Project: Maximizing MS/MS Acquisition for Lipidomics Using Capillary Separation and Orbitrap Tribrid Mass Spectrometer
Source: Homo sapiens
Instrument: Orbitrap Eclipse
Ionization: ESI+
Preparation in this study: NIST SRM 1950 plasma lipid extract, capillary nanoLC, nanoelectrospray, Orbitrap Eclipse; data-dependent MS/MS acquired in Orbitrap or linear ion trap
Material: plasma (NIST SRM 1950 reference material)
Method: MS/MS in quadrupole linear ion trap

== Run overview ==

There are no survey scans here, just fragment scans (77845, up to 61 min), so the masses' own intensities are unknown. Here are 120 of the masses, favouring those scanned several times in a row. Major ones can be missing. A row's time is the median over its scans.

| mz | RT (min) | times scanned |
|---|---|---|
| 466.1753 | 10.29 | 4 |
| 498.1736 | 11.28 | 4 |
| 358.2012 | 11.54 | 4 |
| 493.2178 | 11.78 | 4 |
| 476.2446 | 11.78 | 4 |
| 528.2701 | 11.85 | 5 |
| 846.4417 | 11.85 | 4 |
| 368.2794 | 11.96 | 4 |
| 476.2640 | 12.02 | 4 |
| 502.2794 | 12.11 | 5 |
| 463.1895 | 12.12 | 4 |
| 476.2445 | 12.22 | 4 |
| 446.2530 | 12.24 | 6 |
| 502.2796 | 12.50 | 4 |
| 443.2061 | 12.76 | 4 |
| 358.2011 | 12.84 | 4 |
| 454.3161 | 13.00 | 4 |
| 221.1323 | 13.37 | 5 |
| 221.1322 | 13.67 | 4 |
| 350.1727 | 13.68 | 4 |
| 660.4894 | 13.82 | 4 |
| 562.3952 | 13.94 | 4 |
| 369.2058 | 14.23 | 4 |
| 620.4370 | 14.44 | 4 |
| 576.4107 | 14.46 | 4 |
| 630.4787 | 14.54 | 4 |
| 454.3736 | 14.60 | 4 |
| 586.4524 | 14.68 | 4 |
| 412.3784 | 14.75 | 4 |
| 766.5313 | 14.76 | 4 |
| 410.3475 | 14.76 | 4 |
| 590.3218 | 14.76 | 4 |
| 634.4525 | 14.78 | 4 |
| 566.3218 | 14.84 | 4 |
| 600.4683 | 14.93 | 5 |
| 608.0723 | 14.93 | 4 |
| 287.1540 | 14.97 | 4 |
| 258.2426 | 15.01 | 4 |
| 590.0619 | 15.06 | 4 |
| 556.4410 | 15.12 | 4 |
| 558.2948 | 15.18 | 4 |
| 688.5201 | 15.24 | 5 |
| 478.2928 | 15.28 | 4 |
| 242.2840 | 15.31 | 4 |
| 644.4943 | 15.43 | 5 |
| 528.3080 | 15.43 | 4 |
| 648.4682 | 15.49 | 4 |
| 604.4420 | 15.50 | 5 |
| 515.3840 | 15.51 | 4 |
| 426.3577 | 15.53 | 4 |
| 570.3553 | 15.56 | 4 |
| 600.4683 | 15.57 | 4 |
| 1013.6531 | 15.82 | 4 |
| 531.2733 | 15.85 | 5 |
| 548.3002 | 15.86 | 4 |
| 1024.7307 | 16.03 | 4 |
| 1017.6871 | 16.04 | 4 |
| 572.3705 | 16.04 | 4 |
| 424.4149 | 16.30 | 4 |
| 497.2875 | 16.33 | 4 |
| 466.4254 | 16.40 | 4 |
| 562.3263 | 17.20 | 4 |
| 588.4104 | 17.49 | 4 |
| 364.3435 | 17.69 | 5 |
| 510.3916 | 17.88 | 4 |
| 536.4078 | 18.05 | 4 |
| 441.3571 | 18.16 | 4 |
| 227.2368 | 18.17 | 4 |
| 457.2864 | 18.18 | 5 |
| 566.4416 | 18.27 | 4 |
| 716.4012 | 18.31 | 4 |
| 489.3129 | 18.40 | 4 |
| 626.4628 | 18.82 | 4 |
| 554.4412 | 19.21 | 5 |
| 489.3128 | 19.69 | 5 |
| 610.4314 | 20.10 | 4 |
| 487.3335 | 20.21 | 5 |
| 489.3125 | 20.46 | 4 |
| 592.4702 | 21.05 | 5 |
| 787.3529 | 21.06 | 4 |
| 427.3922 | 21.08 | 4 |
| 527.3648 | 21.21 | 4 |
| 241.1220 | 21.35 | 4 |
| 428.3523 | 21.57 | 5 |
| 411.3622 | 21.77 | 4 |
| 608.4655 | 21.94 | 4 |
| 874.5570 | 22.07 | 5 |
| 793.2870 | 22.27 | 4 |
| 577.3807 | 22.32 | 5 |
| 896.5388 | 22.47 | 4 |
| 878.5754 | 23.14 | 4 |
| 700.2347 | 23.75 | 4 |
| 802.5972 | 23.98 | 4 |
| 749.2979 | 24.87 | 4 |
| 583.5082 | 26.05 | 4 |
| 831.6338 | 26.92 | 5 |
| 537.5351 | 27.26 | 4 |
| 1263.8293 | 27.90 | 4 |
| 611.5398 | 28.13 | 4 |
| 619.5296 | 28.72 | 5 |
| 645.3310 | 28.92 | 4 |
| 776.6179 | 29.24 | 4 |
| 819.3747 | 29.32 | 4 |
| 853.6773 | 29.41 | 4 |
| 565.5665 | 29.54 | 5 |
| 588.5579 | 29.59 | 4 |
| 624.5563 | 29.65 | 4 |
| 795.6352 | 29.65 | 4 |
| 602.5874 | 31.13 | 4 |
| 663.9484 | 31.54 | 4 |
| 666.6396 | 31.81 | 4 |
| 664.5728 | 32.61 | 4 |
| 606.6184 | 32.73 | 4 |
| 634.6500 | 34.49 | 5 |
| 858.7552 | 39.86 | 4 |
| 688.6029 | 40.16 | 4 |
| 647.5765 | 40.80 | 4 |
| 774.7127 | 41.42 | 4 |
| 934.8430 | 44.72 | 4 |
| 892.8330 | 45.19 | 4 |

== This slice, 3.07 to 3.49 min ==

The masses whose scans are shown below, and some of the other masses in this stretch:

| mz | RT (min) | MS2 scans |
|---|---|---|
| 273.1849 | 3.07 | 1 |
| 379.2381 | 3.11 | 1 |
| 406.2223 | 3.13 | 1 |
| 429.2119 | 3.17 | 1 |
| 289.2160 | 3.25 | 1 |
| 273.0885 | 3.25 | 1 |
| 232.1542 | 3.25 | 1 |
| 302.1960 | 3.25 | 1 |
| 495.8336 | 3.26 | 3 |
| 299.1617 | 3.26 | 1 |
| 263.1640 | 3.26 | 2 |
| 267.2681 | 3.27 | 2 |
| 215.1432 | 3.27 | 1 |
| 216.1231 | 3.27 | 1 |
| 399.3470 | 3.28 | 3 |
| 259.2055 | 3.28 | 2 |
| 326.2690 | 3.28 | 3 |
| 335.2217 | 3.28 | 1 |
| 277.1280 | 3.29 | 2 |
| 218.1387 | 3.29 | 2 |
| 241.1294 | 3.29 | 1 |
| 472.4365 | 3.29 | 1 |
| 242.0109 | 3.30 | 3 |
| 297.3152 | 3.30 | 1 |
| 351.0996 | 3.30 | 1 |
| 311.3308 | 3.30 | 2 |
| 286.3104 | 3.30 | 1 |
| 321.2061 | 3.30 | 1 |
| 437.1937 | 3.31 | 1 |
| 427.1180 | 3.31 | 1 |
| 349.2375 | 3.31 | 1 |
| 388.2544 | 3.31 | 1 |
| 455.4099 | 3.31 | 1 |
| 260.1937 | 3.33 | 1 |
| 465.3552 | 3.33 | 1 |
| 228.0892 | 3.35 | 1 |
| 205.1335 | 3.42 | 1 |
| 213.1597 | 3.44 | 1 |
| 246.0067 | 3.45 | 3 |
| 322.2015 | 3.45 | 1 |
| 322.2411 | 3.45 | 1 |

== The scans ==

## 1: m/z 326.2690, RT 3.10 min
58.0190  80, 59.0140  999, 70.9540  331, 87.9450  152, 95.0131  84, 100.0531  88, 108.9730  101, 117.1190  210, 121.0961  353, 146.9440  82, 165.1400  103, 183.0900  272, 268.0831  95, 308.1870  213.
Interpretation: Tentative composition C19H36NO3+. A better scan would help confirm this.

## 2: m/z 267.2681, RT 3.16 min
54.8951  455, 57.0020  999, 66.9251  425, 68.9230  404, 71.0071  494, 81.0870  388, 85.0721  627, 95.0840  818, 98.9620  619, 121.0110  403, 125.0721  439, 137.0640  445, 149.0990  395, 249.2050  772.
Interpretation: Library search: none. Formula: undetermined.

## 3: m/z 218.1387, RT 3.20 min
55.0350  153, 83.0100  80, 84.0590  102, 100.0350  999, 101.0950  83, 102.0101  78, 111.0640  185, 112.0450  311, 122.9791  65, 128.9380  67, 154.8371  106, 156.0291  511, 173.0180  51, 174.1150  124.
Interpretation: Tentative composition C10H20NO4+. Some main peaks are unassigned, so the spectrum may be mixed.

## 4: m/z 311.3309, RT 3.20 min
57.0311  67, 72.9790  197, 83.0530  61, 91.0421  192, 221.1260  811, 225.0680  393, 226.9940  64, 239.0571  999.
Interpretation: Reads as siloxane background ion. A better scan would help confirm this.

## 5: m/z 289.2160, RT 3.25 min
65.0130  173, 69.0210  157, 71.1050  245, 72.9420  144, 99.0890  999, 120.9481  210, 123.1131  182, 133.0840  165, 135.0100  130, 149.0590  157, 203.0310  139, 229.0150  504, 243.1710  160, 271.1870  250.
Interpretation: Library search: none. Formula: undetermined.

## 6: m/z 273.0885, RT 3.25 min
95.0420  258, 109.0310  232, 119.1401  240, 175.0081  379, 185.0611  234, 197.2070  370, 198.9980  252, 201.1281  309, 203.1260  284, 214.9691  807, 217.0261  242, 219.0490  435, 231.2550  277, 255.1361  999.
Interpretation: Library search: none. Formula: undetermined. Neutral losses: C4H8 to 217.0261.

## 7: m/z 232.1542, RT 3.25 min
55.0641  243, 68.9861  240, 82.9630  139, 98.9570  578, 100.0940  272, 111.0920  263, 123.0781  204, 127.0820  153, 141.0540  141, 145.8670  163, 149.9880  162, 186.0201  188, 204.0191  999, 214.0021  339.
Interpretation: Tentative composition C11H22NO4+. Some main peaks are unassigned, so the spectrum may be mixed.

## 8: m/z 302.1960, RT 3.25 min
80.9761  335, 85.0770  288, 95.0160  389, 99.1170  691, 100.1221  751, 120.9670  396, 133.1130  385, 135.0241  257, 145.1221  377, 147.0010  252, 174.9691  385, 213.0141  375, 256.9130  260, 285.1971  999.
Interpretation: Tentative composition C15H28NO5+. Some main peaks are unassigned, so the spectrum may be mixed.

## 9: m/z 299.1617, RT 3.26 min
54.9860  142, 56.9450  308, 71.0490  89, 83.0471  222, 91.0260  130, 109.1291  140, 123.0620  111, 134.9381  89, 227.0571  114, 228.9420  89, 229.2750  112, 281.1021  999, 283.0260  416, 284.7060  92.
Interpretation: Tentative composition C17H24NaO3+. Another ion of the same compound would help confirm this.

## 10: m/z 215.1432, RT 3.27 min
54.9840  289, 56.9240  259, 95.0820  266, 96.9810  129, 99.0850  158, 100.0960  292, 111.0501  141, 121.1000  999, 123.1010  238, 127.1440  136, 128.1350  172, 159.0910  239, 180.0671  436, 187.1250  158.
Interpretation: Tentative composition C15H19O+. Some main peaks are unassigned, so the spectrum may be mixed.

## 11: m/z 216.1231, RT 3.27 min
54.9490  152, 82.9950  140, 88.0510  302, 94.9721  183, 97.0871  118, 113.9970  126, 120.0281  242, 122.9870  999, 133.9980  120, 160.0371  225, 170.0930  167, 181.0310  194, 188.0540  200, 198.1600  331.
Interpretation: Tentative composition C10H18NO4+.

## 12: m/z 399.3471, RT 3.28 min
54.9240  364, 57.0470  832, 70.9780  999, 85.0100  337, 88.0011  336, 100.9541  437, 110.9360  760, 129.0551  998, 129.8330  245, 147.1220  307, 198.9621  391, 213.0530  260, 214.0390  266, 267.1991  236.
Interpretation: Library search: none. Formula: undetermined.

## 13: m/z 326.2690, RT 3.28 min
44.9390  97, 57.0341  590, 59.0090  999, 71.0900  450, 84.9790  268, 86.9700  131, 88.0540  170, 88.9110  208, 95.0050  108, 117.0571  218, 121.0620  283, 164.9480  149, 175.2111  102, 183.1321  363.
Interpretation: Tentative composition C19H36NO3+. Some main peaks are unassigned, so the spectrum may be mixed.

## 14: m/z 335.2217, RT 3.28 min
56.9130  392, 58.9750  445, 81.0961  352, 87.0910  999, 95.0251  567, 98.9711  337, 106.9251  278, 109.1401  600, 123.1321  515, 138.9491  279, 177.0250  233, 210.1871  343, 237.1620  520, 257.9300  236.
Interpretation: Tentative composition C20H31O4+. Some main peaks are unassigned, so the spectrum may be mixed.

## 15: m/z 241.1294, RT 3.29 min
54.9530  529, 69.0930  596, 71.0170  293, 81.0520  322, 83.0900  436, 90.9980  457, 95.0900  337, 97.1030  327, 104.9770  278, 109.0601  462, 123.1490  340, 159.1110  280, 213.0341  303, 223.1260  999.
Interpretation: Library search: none. Formula: undetermined.

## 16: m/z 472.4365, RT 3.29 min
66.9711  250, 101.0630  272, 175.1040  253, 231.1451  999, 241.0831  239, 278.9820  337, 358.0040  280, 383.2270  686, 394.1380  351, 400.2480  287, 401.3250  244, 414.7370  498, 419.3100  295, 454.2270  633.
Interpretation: Tentative composition C28H58NO4+. Some main peaks are unassigned, so the spectrum may be mixed.

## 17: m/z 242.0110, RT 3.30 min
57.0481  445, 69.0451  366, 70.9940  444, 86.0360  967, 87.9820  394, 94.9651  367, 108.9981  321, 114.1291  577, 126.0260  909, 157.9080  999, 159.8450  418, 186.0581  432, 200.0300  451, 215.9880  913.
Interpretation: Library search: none. Formula: undetermined.

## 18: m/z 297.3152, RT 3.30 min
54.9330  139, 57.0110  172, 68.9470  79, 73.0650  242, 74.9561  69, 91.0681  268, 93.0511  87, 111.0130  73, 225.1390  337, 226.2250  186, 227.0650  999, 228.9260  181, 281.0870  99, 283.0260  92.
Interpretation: Tentative composition C20H41O+. Some main peaks are unassigned, so the spectrum may be mixed.

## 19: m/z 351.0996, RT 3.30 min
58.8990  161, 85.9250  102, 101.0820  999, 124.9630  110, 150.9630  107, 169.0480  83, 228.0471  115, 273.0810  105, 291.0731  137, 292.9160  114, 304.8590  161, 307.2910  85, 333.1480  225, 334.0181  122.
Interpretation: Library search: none. Formula: undetermined.

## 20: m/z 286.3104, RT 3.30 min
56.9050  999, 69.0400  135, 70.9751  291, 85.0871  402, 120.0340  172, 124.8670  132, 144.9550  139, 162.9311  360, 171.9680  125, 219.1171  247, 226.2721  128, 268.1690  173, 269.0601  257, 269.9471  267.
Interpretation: Tentative composition C18H40NO+. Some main peaks are unassigned, so the spectrum may be mixed.

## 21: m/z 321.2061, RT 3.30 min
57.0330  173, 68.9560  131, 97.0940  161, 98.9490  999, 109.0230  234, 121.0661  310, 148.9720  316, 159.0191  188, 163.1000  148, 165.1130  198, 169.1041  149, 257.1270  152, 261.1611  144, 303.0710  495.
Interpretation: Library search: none. Formula: undetermined.

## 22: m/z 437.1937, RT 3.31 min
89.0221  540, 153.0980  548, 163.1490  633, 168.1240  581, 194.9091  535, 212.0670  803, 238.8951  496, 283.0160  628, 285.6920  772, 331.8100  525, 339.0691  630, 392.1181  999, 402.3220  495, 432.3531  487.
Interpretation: Tentative composition C24H30NaO6+. Another ion of the same compound would help confirm this. Some main peaks are unassigned, so the spectrum may be mixed.

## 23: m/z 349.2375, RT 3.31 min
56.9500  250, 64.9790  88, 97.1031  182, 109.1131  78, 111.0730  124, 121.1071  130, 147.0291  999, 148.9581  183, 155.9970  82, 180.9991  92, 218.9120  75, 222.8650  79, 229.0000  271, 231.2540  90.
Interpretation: Tentative composition C21H33O4+. A better scan would help confirm this. Some main peaks are unassigned, so the spectrum may be mixed.

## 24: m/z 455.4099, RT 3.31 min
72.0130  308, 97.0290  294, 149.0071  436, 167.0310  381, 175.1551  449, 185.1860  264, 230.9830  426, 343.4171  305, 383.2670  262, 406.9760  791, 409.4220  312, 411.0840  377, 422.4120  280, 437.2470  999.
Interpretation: Tentative composition C28H55O4+. Another ion of the same compound would help confirm this. Some main peaks are unassigned, so the spectrum may be mixed.

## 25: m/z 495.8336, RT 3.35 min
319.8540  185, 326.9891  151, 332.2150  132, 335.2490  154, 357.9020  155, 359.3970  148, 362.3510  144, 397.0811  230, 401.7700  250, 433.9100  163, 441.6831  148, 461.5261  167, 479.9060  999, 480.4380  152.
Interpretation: Reads as inorganic or metal-containing ion.

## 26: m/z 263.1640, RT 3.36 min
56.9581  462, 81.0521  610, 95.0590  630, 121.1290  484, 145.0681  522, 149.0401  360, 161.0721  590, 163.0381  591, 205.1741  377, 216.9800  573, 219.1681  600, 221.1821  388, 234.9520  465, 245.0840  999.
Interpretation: Tentative composition C16H23O3+. A better scan would help confirm this. Some main peaks are unassigned, so the spectrum may be mixed.

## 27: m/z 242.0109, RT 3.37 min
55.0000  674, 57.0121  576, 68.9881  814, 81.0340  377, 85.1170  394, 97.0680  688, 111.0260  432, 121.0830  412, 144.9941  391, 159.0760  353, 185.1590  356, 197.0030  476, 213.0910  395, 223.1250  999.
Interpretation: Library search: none. Formula: undetermined.

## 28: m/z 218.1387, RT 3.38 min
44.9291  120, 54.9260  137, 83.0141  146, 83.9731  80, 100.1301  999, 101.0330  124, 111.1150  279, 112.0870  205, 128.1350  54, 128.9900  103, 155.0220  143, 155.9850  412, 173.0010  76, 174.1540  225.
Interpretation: Tentative composition C10H20NO4+. Some main peaks are unassigned, so the spectrum may be mixed.

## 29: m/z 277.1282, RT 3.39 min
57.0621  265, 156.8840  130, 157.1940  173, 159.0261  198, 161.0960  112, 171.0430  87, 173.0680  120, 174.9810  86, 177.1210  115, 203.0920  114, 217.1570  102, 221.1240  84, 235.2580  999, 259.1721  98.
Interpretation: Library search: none. Formula: undetermined.

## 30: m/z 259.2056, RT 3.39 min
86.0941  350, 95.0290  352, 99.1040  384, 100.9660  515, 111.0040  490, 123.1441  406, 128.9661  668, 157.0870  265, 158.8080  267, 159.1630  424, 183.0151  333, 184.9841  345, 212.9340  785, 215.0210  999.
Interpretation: Tentative composition C18H27O+. Some main peaks are unassigned, so the spectrum may be mixed.

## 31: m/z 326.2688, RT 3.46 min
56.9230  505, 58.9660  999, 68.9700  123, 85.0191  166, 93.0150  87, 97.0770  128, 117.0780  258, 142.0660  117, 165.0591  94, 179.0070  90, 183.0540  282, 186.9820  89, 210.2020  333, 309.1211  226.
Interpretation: Tentative composition C19H36NO3+. A better scan would help confirm this. Some main peaks are unassigned, so the spectrum may be mixed.

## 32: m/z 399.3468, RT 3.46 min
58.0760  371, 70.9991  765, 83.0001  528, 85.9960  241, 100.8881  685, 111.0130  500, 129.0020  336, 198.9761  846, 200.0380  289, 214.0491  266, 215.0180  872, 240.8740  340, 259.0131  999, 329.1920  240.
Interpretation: Tentative composition C24H47O4+. Some main peaks are unassigned, so the spectrum may be mixed.

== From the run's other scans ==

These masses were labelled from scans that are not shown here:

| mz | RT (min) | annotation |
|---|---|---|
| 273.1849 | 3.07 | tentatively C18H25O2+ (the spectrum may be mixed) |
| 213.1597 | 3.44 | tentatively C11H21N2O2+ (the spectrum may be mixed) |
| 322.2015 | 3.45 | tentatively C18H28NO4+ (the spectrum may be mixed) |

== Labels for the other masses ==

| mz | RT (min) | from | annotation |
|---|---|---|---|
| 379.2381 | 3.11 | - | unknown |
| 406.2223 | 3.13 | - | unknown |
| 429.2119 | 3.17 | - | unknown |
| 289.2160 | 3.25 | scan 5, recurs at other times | unknown (perhaps background, or a peak's tail) |
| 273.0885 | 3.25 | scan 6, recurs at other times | unknown (perhaps background, or a peak's tail) |
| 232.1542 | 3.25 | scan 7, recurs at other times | tentatively C11H22NO4+ (the spectrum may be mixed) (perhaps background, or a peak's tail) |
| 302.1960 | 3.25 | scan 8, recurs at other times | tentatively C15H28NO5+ (the spectrum may be mixed) (perhaps background, or a peak's tail) |
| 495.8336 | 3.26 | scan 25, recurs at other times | probably an inorganic or metal-containing ion (perhaps background, or a peak's tail) |
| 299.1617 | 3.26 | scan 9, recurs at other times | tentatively C17H24NaO3+ (perhaps background, or a peak's tail) |
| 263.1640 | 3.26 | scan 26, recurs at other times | tentatively C16H23O3+ (the spectrum may be mixed) (perhaps background, or a peak's tail) |
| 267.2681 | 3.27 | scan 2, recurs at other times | unknown (perhaps background, or a peak's tail) |
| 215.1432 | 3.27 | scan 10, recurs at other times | tentatively C15H19O+ (the spectrum may be mixed) (perhaps background, or a peak's tail) |
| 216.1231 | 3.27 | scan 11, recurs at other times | tentatively C10H18NO4+ (perhaps background, or a peak's tail) |
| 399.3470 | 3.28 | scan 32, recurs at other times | tentatively C24H47O4+ (the spectrum may be mixed) (perhaps background, or a peak's tail) |
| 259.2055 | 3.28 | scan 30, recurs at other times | tentatively C18H27O+ (the spectrum may be mixed) (perhaps background, or a peak's tail) |
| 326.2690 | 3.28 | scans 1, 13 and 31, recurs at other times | tentatively C19H36NO3+ (perhaps background, or a peak's tail) |
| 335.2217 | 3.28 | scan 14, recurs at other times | tentatively C20H31O4+ (the spectrum may be mixed) (perhaps background, or a peak's tail) |
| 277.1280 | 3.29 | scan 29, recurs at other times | unknown (perhaps background, or a peak's tail) |
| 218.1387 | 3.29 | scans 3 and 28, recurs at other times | tentatively C10H20NO4+ (the spectrum may be mixed) (perhaps background, or a peak's tail) |
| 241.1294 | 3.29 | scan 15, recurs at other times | unknown (perhaps background, or a peak's tail) |
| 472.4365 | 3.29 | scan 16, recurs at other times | tentatively C28H58NO4+ (the spectrum may be mixed) (perhaps background, or a peak's tail) |
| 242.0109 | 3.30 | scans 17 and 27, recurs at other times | unknown (perhaps background, or a peak's tail) |
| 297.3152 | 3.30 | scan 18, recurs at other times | tentatively C20H41O+ (the spectrum may be mixed) (perhaps background, or a peak's tail) |
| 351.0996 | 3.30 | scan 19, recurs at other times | unknown (perhaps background, or a peak's tail) |
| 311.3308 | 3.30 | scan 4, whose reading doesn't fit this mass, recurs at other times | unknown (perhaps background, or a peak's tail) |
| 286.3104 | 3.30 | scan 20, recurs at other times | tentatively C18H40NO+ (the spectrum may be mixed) (perhaps background, or a peak's tail) |
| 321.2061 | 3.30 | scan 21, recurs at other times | unknown (perhaps background, or a peak's tail) |
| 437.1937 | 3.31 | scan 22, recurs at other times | tentatively C24H30NaO6+ (the spectrum may be mixed) (perhaps background, or a peak's tail) |
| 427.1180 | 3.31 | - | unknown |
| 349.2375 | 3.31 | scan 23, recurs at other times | tentatively C21H33O4+ (the spectrum may be mixed) (perhaps background, or a peak's tail) |
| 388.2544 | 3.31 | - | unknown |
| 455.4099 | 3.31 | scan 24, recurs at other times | tentatively C28H55O4+ (the spectrum may be mixed) (perhaps background, or a peak's tail) |
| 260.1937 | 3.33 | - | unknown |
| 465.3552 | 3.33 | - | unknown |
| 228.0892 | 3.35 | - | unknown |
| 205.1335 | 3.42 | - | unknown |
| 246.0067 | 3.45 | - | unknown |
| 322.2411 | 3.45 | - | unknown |